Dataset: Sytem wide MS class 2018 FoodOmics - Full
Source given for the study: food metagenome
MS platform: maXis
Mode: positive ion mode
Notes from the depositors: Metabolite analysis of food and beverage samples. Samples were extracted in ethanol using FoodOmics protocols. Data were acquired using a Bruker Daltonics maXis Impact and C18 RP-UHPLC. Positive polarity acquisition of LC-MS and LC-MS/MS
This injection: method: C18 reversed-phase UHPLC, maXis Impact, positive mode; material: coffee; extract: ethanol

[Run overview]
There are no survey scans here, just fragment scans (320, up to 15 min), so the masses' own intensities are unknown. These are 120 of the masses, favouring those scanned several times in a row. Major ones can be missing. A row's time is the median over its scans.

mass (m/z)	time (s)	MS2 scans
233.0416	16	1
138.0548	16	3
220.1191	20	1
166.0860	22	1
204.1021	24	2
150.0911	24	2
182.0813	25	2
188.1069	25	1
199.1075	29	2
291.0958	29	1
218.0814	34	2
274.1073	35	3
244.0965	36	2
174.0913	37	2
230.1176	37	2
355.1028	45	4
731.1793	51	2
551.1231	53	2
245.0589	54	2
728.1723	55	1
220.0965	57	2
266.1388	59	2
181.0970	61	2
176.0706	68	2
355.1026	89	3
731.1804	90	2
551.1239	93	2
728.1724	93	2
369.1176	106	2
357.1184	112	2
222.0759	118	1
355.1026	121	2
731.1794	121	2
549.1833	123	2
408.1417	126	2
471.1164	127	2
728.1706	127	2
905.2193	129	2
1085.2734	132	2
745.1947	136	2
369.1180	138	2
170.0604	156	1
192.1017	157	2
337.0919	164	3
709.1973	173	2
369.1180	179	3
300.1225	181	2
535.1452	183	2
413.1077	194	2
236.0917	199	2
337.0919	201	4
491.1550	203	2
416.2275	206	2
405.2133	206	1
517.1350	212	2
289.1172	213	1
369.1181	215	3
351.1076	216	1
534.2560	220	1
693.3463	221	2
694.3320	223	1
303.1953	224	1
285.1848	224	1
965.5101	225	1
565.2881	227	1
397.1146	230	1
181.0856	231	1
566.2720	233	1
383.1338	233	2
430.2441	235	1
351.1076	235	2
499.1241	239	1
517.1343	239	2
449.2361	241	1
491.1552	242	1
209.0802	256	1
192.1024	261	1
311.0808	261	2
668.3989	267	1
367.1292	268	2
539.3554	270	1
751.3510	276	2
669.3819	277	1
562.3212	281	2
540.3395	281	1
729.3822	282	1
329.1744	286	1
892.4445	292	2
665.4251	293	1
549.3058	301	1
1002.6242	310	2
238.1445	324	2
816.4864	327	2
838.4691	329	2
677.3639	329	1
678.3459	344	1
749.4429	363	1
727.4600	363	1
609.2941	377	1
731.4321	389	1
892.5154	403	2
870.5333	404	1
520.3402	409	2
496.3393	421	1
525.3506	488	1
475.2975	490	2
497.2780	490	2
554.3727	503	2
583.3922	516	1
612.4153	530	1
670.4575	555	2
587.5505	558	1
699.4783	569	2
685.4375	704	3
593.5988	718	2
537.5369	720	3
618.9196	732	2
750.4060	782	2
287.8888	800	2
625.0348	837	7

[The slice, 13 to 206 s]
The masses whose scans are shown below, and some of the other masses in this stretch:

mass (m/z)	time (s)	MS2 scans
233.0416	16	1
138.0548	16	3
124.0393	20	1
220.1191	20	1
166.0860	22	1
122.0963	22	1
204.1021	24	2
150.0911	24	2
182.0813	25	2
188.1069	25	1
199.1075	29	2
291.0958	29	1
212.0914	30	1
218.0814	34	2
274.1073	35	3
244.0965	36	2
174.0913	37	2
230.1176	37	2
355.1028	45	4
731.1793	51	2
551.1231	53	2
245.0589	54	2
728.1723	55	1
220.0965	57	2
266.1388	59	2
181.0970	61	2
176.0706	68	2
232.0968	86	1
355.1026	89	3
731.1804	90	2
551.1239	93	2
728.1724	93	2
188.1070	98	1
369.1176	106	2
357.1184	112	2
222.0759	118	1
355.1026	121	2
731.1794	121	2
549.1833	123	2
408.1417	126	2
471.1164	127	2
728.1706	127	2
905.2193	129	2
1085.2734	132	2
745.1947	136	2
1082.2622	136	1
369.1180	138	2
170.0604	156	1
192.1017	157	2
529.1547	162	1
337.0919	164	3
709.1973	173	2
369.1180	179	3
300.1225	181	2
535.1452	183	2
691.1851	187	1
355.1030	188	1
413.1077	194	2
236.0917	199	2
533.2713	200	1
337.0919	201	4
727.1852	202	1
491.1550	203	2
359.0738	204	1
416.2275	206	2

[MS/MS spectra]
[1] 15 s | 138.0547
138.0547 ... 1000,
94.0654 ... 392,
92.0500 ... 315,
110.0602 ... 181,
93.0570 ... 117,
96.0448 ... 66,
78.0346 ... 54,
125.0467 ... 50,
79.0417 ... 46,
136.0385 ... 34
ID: Ion formula C7H8NO2+; adduct and structure open. Estimated probability 1.00. Class: Pyridines and derivatives.
Peak formulas, by exact mass: 78.0346 = C5H4N+ (loss of C2H4O2); 79.0417 = C5H5N+•; 92.0500 = C6H6N+ (loss of CH2O2); 93.0570 = C6H7N+•; 94.0654 = C6H8N+ (loss of CO2); 96.0448 = C5H6NO+ (loss of C2H2O); 110.0602 = C6H8NO+ (loss of CO); 125.0467 = C6H7NO2+•; 138.0547 = precursor

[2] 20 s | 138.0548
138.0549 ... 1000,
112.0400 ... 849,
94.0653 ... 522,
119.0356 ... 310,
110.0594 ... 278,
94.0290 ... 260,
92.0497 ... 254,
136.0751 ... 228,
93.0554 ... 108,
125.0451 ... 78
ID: Ion formula C7H8NO2+; adduct and structure open. Estimated probability 1.00.
Peak formulas, by exact mass: 92.0497 = C6H6N+ (loss of CH2O2); 94.0290 = C5H4NO+ (loss of C2H4O); 94.0653 = C6H8N+ (loss of CO2); 110.0594 = C6H8NO+ (loss of CO); 112.0400 = C5H6NO2+ (loss of C2H2); 119.0356 = C7H5NO+•; 138.0549 = precursor

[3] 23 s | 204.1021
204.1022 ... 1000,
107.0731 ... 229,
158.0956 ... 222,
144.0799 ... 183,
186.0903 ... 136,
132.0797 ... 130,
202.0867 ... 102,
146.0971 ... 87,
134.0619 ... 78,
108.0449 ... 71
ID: Ion formula C12H14NO2+; adduct and structure open. Estimated probability 0.99.
Peak formulas, by exact mass: 107.0731 = C7H9N+•; 108.0449 = C6H6NO+ (loss of C6H8O); 144.0799 = C10H10N+ (loss of C2H4O2); 146.0971 = C10H12N+ (loss of C2H2O2); 158.0956 = C11H12N+ (loss of CH2O2); 186.0903 = C12H12NO+ (loss of H2O); 204.1022 = precursor
Ranked candidates for C12H13NO2 [M+H]+: Cc1ccc(Cc2ccc(CO)o2)cn1 (in silico), p=0.11; other, p=0.89

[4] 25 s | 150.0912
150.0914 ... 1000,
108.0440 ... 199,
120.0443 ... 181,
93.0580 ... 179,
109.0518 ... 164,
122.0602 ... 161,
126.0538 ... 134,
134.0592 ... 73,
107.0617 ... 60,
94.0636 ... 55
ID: Ion formula C9H12NO+; adduct and structure open. Estimated probability 0.99.
Peak formulas, by exact mass: 93.0580 = C6H7N+•; 108.0440 = C6H6NO+ (loss of C3H6); 109.0518 = C6H7NO+•; 120.0443 = C7H6NO+ (loss of C2H6); 122.0602 = C7H8NO+ (loss of C2H4); 134.0592 = C8H8NO+ (loss of CH4); 150.0914 = precursor

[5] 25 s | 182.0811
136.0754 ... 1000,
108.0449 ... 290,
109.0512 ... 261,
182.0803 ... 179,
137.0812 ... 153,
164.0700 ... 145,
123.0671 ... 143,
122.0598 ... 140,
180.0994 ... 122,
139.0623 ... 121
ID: C9H12NO3+; most likely C9H11NO3 as [M+H]+. No structure assigned. Estimated probability 0.93.
Peak formulas, by exact mass: 108.0449 = C6H6NO+ (loss of C3H6O2); 109.0512 = C6H7NO+•; 122.0598 = C7H8NO+ (loss of C2H4O2); 123.0671 = C7H9NO+•; 136.0754 = C8H10NO+ (loss of CH2O2); 139.0623 = C7H9NO2+•; 164.0700 = C9H10NO2+ (loss of H2O); 182.0803 = precursor

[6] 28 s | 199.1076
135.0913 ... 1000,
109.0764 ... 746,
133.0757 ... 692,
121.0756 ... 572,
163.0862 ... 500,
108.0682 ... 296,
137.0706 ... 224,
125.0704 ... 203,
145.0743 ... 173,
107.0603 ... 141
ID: C9H15N2O3+; most likely C9H14N2O3 as [M+H]+. No structure assigned. Estimated probability 1.00. Class: Diazines.
Peak formulas, by exact mass: 107.0603 = C6H7N2+ (loss of C3H8O3); 108.0682 = C6H8N2+•; 109.0764 = C6H9N2+ (loss of C3H6O3); 121.0756 = C7H9N2+ (loss of C2H6O3); 125.0704 = C6H9N2O+ (loss of C3H6O2); 133.0757 = C8H9N2+; 135.0913 = C8H11N2+ (loss of CH2O2 + H2O); 137.0706 = C7H9N2O+ (loss of C2H6O2); 163.0862 = C9H11N2O+ (loss of 2 H2O)
Ranked candidates for C9H14N2O3 [M+H]+: 2-Methyl-3-(2',3',4'-trihydroxybutyl)pyrazine, Cc1nccnc1CC(O)C(O)CO, p=0.36; 4-(6-methylpyrazin-2-yl)butane-1,2,3-triol, Cc1cncc(CC(O)C(O)CO)n1, p=0.17; other, p=0.47

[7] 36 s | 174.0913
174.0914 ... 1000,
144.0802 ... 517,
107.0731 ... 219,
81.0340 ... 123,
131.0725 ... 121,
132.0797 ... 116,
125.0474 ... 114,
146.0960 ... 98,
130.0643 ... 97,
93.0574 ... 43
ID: Ion formula C11H12NO+; adduct and structure open. Estimated probability 0.99.
Peak formulas, by exact mass: 81.0340 = C5H5O+ (loss of C6H7N); 107.0731 = C7H9N+•; 130.0643 = C9H8N+ (loss of C2H4O); 131.0725 = C9H9N+•; 144.0802 = C10H10N+ (loss of CH2O); 146.0960 = C10H12N+ (loss of CO); 174.0914 = precursor

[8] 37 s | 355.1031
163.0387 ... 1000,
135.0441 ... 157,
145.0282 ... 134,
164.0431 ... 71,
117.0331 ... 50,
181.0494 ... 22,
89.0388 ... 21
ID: C16H18O9, seen as [M+H]+. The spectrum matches Chlorogenic Acid, O=C(C=Cc1ccc(O)c(O)c1)OC1CC(O)(C(=O)O)CC(O)C1O (MSI level 2). Alternative with the same formula: Cryptochlorogenic acid (O=C(C=Cc1ccc(O)c(O)c1)OC1C(O)CC(O)(C(=O)O)CC1O). Compound class: Organooxygen compounds.
Peak formulas, by exact mass: 89.0388 = C7H5+; 117.0331 = C8H5O+; 135.0441 = C8H7O2+; 145.0282 = C9H5O2+; 163.0387 = C9H7O3+ (loss of C7H12O6)

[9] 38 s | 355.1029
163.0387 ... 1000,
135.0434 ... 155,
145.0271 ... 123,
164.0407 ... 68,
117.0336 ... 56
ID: Putatively Chlorogenic Acid (C16H18O9, [M+H]+): O=C(C=Cc1ccc(O)c(O)c1)OC1CC(O)(C(=O)O)CC(O)C1O Ambiguous: Cryptochlorogenic acid (O=C(C=Cc1ccc(O)c(O)c1)OC1C(O)CC(O)(C(=O)O)CC1O) fits too.
Peak formulas, by exact mass: 117.0336 = C8H5O+; 135.0434 = C8H7O2+; 163.0387 = C9H7O3+ (loss of C7H12O6)

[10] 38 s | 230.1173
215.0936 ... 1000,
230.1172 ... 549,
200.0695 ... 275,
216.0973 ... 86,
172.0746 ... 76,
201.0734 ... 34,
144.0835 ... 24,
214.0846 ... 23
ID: C14H16NO2+; most likely C14H15NO2 as [M+H]+. No structure assigned. Estimated probability 0.98.
Peak formulas, by exact mass: 172.0746 = C11H10NO+ (loss of C3H6O); 200.0695 = C12H10NO2+ (loss of C2H6); 215.0936 = C13H13NO2+•; 230.1172 = precursor

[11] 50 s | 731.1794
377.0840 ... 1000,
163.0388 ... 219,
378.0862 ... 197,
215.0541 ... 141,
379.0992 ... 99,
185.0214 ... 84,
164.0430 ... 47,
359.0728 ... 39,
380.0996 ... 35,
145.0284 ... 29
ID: Ion formula C32H36NaO18+; adduct and structure open. Estimated probability 1.00.
Peak formulas, by exact mass: 163.0388 = C9H7O3+; 185.0214 = C9H6NaO3+; 215.0541 = C9H11O6+; 377.0840 = C16H18NaO9+; 379.0992 = C16H20NaO9+

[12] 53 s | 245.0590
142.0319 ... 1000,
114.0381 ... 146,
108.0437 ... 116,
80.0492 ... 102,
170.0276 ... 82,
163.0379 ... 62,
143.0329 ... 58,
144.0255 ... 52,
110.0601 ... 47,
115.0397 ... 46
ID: C9H13N2O4S+; most likely C9H12N2O4S as [M+H]+. No structure assigned. Estimated probability 0.99.
Peak formulas, by exact mass: 80.0492 = C5H6N+ (loss of C4H7NO4S); 108.0437 = C6H6NO+ (loss of C3H7NO3S); 110.0601 = C6H8NO+ (loss of C3H5NO3S); 114.0381 = C5H8NS+ (loss of C4H5NO4); 142.0319 = C6H8NOS+ (loss of C3H5NO3); 163.0379 = C9H7O3+; 170.0276 = C7H8NO2S+ (loss of C2H5NO2)
Ranked candidates for C9H12N2O4S [M+H]+: O=C(O)CNC(=O)C1CSC2CCC(=O)N21 (in silico), p=0.10; O=C(O)CNC(=O)C12CCC(=O)N1CCS2 (in silico), p=0.05; other, p=0.85

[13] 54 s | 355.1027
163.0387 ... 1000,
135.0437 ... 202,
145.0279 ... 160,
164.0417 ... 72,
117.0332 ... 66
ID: Neutral formula C16H18O9 ([M+H]+); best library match Chlorogenic Acid, SMILES c1(O)cc(C=CC(=O)OC2CC(O)(C(=O)O)CC(O)C2O)ccc1O. Could also be Cryptochlorogenic acid (O=C(C=Cc1ccc(O)c(O)c1)OC1C(O)CC(O)(C(=O)O)CC1O).
Peak formulas, by exact mass: 117.0332 = C8H5O+; 135.0437 = C8H7O2+; 145.0279 = C9H5O2+; 163.0387 = C9H7O3+ (loss of C7H12O6)

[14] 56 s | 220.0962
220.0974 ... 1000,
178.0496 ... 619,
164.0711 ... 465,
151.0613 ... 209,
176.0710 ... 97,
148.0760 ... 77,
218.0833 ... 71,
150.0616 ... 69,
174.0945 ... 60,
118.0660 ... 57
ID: Ion formula C12H14NO3+; adduct and structure open. Estimated probability 1.00.
Peak formulas, by exact mass: 118.0660 = C8H8N+ (loss of C4H6O3); 148.0760 = C9H10NO+ (loss of C3H4O2); 164.0711 = C9H10NO2+ (loss of C3H4O); 176.0710 = C10H10NO2+ (loss of C2H4O); 178.0496 = C9H8NO3+ (loss of C3H6); 220.0974 = precursor

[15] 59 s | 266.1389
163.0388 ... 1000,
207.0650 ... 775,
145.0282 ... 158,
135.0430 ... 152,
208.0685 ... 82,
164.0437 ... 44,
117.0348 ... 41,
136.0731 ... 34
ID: Putatively Caffeoylcholine (C14H20NO4, [M]+): C[N+](C)(C)CCOC(=O)C=Cc1ccc(O)c(O)c1.
Peak formulas, by exact mass: 135.0430 = C8H7O2+ (*C=Cc1ccc(O)c(O)c1); 145.0282 = C9H5O2+; 163.0388 = C9H7O3+ caffeoyl acylium; 207.0650 = C11H11O4+ (*CCOC(=O)C=Cc1ccc(O)c(O)c1)

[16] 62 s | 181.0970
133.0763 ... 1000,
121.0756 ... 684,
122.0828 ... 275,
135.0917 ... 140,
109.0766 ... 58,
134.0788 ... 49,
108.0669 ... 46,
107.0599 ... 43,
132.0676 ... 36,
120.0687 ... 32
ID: Ion formula C9H13N2O2+; adduct and structure open. Estimated probability 1.00.
Peak formulas, by exact mass: 107.0599 = C6H7N2+ (loss of C3H6O2); 109.0766 = C6H9N2+ (loss of C3H4O2); 121.0756 = C7H9N2+ (loss of C2H4O2); 122.0828 = C7H10N2+•; 133.0763 = C8H9N2+ (loss of CH4O2); 135.0917 = C8H11N2+ (loss of CH2O2)

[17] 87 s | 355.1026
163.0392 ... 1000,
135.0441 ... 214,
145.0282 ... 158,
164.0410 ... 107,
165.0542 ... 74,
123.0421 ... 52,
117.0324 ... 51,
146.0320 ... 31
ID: Chlorogenic Acid, C16H18O9, [M+H]+, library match (level 2). SMILES O=C(C=Cc1ccc(O)c(O)c1)OC1CC(O)(C(=O)O)CC(O)C1O Ambiguous: Cryptochlorogenic acid (O=C(C=Cc1ccc(O)c(O)c1)OC1C(O)CC(O)(C(=O)O)CC1O) fits too. Class: Organooxygen compounds.
Peak formulas, by exact mass: 135.0441 = C8H7O2+; 145.0282 = C9H5O2+; 163.0392 = C9H7O3+ (loss of C7H12O6)

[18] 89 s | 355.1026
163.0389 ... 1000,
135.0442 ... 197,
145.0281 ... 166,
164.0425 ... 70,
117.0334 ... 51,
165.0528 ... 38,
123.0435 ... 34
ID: [M+H]+ of Chlorogenic Acid (C16H18O9); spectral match. O=C(C=Cc1ccc(O)c(O)c1)OC1CC(O)(C(=O)O)CC(O)C1O The isomer Cryptochlorogenic acid (O=C(C=Cc1ccc(O)c(O)c1)OC1C(O)CC(O)(C(=O)O)CC1O) fits about as well. (Organic oxygen compounds > Organooxygen compounds).
Peak formulas, by exact mass: 117.0334 = C8H5O+; 135.0442 = C8H7O2+; 145.0281 = C9H5O2+; 163.0389 = C9H7O3+ (loss of C7H12O6)

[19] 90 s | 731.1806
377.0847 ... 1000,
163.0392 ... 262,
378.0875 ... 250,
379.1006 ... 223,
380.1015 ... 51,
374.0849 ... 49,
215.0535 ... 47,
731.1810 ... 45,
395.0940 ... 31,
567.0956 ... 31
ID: Appears at about the same time as scan 17, and together they fit one molecule, C16H18O9, as [M+H]+ there and [2M+Na]+ here. That would make the ion C32H36NaO18+.
Peak formulas, by exact mass: 163.0392 = C9H7O3+; 215.0535 = C7H12NaO6+; 731.1810 = precursor

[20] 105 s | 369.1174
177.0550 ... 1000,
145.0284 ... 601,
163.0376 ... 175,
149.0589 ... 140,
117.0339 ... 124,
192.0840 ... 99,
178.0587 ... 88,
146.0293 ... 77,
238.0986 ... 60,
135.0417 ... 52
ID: 3-O-Feruloylquinic acid, COc1cc(C=CC(=O)OC2CC(O)(C(=O)O)CC(O)C2O)ccc1O or a close isomer (C17H20O9, [M+H]+). Estimated probability 0.97.
Peak formulas, by exact mass: 117.0339 = C8H5O+; 145.0284 = C9H5O2+; 149.0589 = C9H9O2+; 177.0550 = C10H9O3+ (loss of C7H12O6)
Ranked candidates for C17H20O9 [M+H]+: 3-O-Feruloylquinic acid, COc1cc(C=CC(=O)OC2CC(O)(C(=O)O)CC(O)C2O)ccc1O, p=0.38; COc1ccc(C=CC(=O)OC2CC(O)(C(=O)O)CC(O)C2O)cc1O, p=0.08; 4-Feruloylquinic acid, COc1cc(C=CC(=O)OC2C(O)CC(O)(C(=O)O)CC2O)ccc1O, p=0.04; other, p=0.50

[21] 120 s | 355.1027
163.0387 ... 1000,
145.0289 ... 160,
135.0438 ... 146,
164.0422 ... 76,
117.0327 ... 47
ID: Chlorogenic Acid, C16H18O9, [M+H]+, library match (level 2). SMILES O=C(C=Cc1ccc(O)c(O)c1)OC1CC(O)(C(=O)O)CC(O)C1O The isomer Cryptochlorogenic acid (O=C(C=Cc1ccc(O)c(O)c1)OC1C(O)CC(O)(C(=O)O)CC1O) fits about as well.
Peak formulas, by exact mass: 117.0327 = C8H5O+; 135.0438 = C8H7O2+; 145.0289 = C9H5O2+; 163.0387 = C9H7O3+ (loss of C7H12O6)

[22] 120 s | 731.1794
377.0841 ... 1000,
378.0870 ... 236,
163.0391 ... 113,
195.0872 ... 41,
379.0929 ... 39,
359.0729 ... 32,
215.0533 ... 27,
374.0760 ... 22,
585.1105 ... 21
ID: Elutes with scan 21, and together they fit one molecule, C16H18O9, as [M+H]+ there and [2M+Na]+ here. That would make the ion C32H36NaO18+.
Peak formulas, by exact mass: 163.0391 = C9H7O3+; 377.0841 = C16H18NaO9+

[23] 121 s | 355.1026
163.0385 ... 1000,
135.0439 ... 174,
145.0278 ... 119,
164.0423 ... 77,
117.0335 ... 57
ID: Level 2: Chlorogenic Acid | C16H18O9 | [M+H]+ | O=C(C=Cc1ccc(O)c(O)c1)OC1CC(O)(C(=O)O)CC(O)C1O Ambiguous: Cryptochlorogenic acid (O=C(C=Cc1ccc(O)c(O)c1)OC1C(O)CC(O)(C(=O)O)CC1O) fits too. Belongs to Organic oxygen compounds > Organooxygen compounds.
Peak formulas, by exact mass: 117.0335 = C8H5O+; 135.0439 = C8H7O2+; 145.0278 = C9H5O2+; 163.0385 = C9H7O3+ (loss of C7H12O6)

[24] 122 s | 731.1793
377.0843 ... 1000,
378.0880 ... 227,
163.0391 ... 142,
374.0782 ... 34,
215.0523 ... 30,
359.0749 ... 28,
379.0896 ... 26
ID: Comes out with scan 21, and together they fit one molecule, C16H18O9, as [M+H]+ there and [2M+Na]+ here. The ion is then C32H36NaO18+.
Peak formulas, by exact mass: 163.0391 = C9H7O3+; 377.0843 = C16H18NaO9+

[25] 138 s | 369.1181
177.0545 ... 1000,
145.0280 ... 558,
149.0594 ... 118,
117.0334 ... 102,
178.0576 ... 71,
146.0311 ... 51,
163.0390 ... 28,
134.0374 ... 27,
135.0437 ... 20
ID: 3-O-Feruloylquinic acid, COc1cc(C=CC(=O)OC2CC(O)(C(=O)O)CC(O)C2O)ccc1O or a close isomer (C17H20O9, [M+H]+). Estimated probability 0.97. Class: Organooxygen compounds.
Peak formulas, by exact mass: 117.0334 = C8H5O+; 145.0280 = C9H5O2+; 149.0594 = C9H9O2+; 177.0545 = C10H9O3+ (loss of C7H12O6)
Ranked candidates for C17H20O9 [M+H]+: 3-O-Feruloylquinic acid, COc1cc(C=CC(=O)OC2CC(O)(C(=O)O)CC(O)C2O)ccc1O, p=0.38; COc1ccc(C=CC(=O)OC2CC(O)(C(=O)O)CC(O)C2O)cc1O, p=0.08; 4-Feruloylquinic acid, COc1cc(C=CC(=O)OC2C(O)CC(O)(C(=O)O)CC2O)ccc1O, p=0.04; other, p=0.50

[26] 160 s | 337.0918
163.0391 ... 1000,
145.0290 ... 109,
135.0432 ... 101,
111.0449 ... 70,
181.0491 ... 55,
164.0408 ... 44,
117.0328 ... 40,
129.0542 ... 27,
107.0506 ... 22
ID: C16H17O8+; most likely C16H16O8 as [M+H]+. No structure assigned. Estimated probability 0.81. Class: Cinnamic acids and derivatives.
Peak formulas, by exact mass: 111.0449 = C6H7O2+; 117.0328 = C8H5O+; 135.0432 = C8H7O2+; 145.0290 = C9H5O2+ (loss of C7H12O6); 163.0391 = C9H7O3+ (loss of C7H10O5); 181.0491 = C9H9O4+ (loss of C7H8O4)
Ranked candidates for C16H16O8 [M+H]+: Dactylifric acid, O=C(C=Cc1ccc(O)c(O)c1)OC1C=C(C(=O)O)CC(O)C1O, p=0.14; 3-Caffeoylquinic acid lactone, O=C(C=Cc1ccc(O)c(O)c1)OC1CC2(O)CC(OC2=O)C1O, p=0.09; 4-o-caffeoylshikimic acid, O=C(C=Cc1ccc(O)c(O)c1)OC1C(O)C=C(C(=O)O)CC1O, p=0.07; O=C(C=Cc1ccc(O)c(O)c1)OC12CC(O)C(O)C(C1)OC2=O, p=0.05; other, p=0.65

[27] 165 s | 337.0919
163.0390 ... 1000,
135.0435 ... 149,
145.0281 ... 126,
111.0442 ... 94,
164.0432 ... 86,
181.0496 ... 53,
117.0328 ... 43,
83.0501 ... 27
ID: C16H17O8+; most likely C16H16O8 as [M+H]+. No structure assigned. Estimated probability 0.81. Class: Cinnamic acids and derivatives.
Peak formulas, by exact mass: 111.0442 = C6H7O2+; 117.0328 = C8H5O+; 135.0435 = C8H7O2+; 145.0281 = C9H5O2+ (loss of C7H12O6); 163.0390 = C9H7O3+ (loss of C7H10O5); 181.0496 = C9H9O4+ (loss of C7H8O4)
Ranked candidates for C16H16O8 [M+H]+: Dactylifric acid, O=C(C=Cc1ccc(O)c(O)c1)OC1C=C(C(=O)O)CC(O)C1O, p=0.14; 3-Caffeoylquinic acid lactone, O=C(C=Cc1ccc(O)c(O)c1)OC1CC2(O)CC(OC2=O)C1O, p=0.09; 4-o-caffeoylshikimic acid, O=C(C=Cc1ccc(O)c(O)c1)OC1C(O)C=C(C(=O)O)CC1O, p=0.07; O=C(C=Cc1ccc(O)c(O)c1)OC12CC(O)C(O)C(C1)OC2=O, p=0.05; other, p=0.65

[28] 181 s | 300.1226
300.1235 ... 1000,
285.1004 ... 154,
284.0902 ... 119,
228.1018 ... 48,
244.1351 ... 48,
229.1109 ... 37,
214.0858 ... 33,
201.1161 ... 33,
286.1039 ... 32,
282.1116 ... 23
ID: Ion formula C17H18NO4+; adduct and structure open. Estimated probability 0.97.
Peak formulas, by exact mass: 214.0858 = C13H12NO2+ (loss of C4H6O2); 228.1018 = C14H14NO2+ (loss of C3H4O2); 282.1116 = C17H16NO3+ (loss of H2O); 284.0902 = C16H14NO4+ (loss of CH4); 285.1004 = C16H15NO4+•; 300.1235 = precursor

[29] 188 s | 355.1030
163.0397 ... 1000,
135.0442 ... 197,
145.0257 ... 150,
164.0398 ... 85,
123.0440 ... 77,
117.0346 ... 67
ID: Putatively Chlorogenic Acid (C16H18O9, [M+H]+): c1c(C=CC(=O)OC2CC(O)(C(=O)O)CC(O)C2O)ccc(O)c1O Could also be Cryptochlorogenic acid (O=C(C=Cc1ccc(O)c(O)c1)OC1C(O)CC(O)(C(=O)O)CC1O).
Peak formulas, by exact mass: 135.0442 = C8H7O2+; 163.0397 = C9H7O3+ (loss of C7H12O6)

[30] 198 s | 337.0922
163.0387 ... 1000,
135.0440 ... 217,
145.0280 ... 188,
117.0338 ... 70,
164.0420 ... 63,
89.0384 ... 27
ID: C16H17O8+; most likely C16H16O8 as [M+H]+. No structure assigned. Estimated probability 0.81. Class: Cinnamic acids and derivatives.
Peak formulas, by exact mass: 117.0338 = C8H5O+; 135.0440 = C8H7O2+; 145.0280 = C9H5O2+ (loss of C7H12O6); 163.0387 = C9H7O3+ (loss of C7H10O5)
Ranked candidates for C16H16O8 [M+H]+: Dactylifric acid, O=C(C=Cc1ccc(O)c(O)c1)OC1C=C(C(=O)O)CC(O)C1O, p=0.14; 3-Caffeoylquinic acid lactone, O=C(C=Cc1ccc(O)c(O)c1)OC1CC2(O)CC(OC2=O)C1O, p=0.09; 4-o-caffeoylshikimic acid, O=C(C=Cc1ccc(O)c(O)c1)OC1C(O)C=C(C(=O)O)CC1O, p=0.07; O=C(C=Cc1ccc(O)c(O)c1)OC12CC(O)C(O)C(C1)OC2=O, p=0.05; other, p=0.65

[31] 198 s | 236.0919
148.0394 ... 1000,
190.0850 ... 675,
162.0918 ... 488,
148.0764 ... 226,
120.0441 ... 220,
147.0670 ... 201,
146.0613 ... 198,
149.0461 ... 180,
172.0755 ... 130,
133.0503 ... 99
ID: C12H14NO4+; most likely C12H13NO4 as [M+H]+. No structure assigned. Estimated probability 0.98.
Peak formulas, by exact mass: 120.0441 = C7H6NO+ (loss of C5H8O3); 133.0503 = C5H9O4+ (loss of C7H5N); 147.0670 = C9H9NO+•; 148.0394 = C8H6NO2+ (loss of C4H8O2); 148.0764 = C9H10NO+ (loss of C3H4O3); 149.0461 = C8H7NO2+•; 162.0918 = C10H12NO+ (loss of C2H2O3); 172.0755 = C11H10NO+ (loss of CH2O2 + H2O)

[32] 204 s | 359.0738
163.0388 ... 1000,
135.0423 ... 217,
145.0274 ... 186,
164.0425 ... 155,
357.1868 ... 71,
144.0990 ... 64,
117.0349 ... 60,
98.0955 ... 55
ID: Comes out with scan 30, and the two masses fit one molecule, C16H16O8, as [M+H]+ there and [M+Na]+ here. Tentatively Dattelic acid, O=C(C=Cc1ccc(O)c(O)c1)OC1CC(C(=O)O)=CC(O)C1O or a related isomer (C16H16O8, [M+Na]+). Estimated probability 0.53. Class: Cinnamic acids and derivatives. This scan alone may not settle the call.
Peak formulas, by exact mass: 135.0423 = C6H8NaO2+; 145.0274 = C9H5O2+; 163.0388 = C9H7O3+ (loss of C7H9NaO5)
Ranked candidates for C16H16O8 [M+Na]+: Dattelic acid, O=C(C=Cc1ccc(O)c(O)c1)OC1CC(C(=O)O)=CC(O)C1O, p=0.19; 3-Caffeoylquinic acid lactone, O=C(C=Cc1ccc(O)c(O)c1)OC1CC2(O)CC(OC2=O)C1O, p=0.07; O=C(C=Cc1ccc(O)c(O)c1)OC(=O)C1=CC(O)C(O)C(O)C1, p=0.06; O=C(C=Cc1ccc(O)c(O)c1)OC12CC(O)C(O)C(C1)OC2=O, p=0.06; 4-o-caffeoylshikimic acid, O=C(C=Cc1ccc(O)c(O)c1)OC1C(O)C=C(C(=O)O)CC1O, p=0.05; other, p=0.57

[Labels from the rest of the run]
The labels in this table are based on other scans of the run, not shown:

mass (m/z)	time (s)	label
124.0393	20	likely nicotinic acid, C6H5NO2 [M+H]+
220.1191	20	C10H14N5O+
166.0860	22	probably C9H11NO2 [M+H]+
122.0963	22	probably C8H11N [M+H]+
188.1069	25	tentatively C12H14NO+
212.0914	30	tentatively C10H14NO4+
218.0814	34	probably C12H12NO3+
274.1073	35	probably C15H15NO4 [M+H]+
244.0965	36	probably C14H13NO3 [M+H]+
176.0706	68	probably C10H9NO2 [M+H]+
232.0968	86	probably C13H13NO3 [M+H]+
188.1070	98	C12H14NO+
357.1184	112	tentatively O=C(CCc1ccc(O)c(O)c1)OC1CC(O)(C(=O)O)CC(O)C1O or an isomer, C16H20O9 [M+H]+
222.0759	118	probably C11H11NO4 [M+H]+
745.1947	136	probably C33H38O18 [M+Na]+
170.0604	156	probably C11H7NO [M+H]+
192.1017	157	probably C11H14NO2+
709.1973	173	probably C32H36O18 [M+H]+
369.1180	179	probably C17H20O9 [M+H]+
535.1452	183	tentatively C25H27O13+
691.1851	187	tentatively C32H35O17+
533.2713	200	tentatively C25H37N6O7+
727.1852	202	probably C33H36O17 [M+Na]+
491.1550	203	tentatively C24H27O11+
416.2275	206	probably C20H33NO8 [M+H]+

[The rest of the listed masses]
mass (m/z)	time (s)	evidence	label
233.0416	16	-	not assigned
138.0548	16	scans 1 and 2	C7H8NO2+
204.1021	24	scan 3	C12H14NO2+
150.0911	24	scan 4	C9H12NO+
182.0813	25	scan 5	probably C9H11NO3 [M+H]+
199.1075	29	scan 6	probably C9H14N2O3 [M+H]+
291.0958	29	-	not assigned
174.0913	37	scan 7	C11H12NO+
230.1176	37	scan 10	probably C14H15NO2 [M+H]+
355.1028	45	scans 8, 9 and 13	putatively Chlorogenic Acid or an isomer, C16H18O9 [M+H]+
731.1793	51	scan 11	C32H36NaO18+
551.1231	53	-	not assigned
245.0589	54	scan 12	probably C9H12N2O4S [M+H]+
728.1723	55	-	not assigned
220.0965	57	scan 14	C12H14NO3+
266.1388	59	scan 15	putatively Caffeoylcholine, C14H20NO4 [M]+
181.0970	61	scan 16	C9H13N2O2+
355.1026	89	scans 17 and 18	putatively Chlorogenic Acid or an isomer, C16H18O9 [M+H]+
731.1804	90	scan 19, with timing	probably [2M+Na]+ of the molecule that gives 355.1026 (putatively Chlorogenic Acid or an isomer)
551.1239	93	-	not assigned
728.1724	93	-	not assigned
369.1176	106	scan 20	3-O-Feruloylquinic acid or an isomer, C17H20O9 [M+H]+
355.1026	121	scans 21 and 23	putatively Chlorogenic Acid or an isomer, C16H18O9 [M+H]+
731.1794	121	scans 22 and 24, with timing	probably [2M+Na]+ of the molecule that gives 355.1026 (putatively Chlorogenic Acid or an isomer)
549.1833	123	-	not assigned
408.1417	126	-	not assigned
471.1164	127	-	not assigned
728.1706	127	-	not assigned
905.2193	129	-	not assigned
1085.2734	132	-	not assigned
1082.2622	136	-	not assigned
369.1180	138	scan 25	3-O-Feruloylquinic acid or an isomer, C17H20O9 [M+H]+
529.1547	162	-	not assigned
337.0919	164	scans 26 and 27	probably C16H16O8 [M+H]+
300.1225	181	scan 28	C17H18NO4+
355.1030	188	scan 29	putatively Chlorogenic Acid or an isomer, C16H18O9 [M+H]+
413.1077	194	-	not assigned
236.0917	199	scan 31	probably C12H13NO4 [M+H]+
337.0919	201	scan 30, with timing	probably [M+H]+ of the molecule that gives 359.0738 (tentatively Dattelic acid or an isomer)
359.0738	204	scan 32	tentatively Dattelic acid or an isomer, C16H16O8 [M+Na]+

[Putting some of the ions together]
- At 89 s, 2 masses probably come from one molecule, putatively Chlorogenic Acid or an isomer (C16H18O9): 355.1026 [M+H]+ and 731.1804 [2M+Na]+.
- At 121 s, 2 masses probably come from one molecule, putatively Chlorogenic Acid or an isomer (C16H18O9): 355.1026 [M+H]+ and 731.1794 [2M+Na]+.
- At 204 s, 2 masses probably come from one molecule, tentatively Dattelic acid or an isomer (C16H16O8): 359.0738 [M+Na]+ and 337.0919 [M+H]+.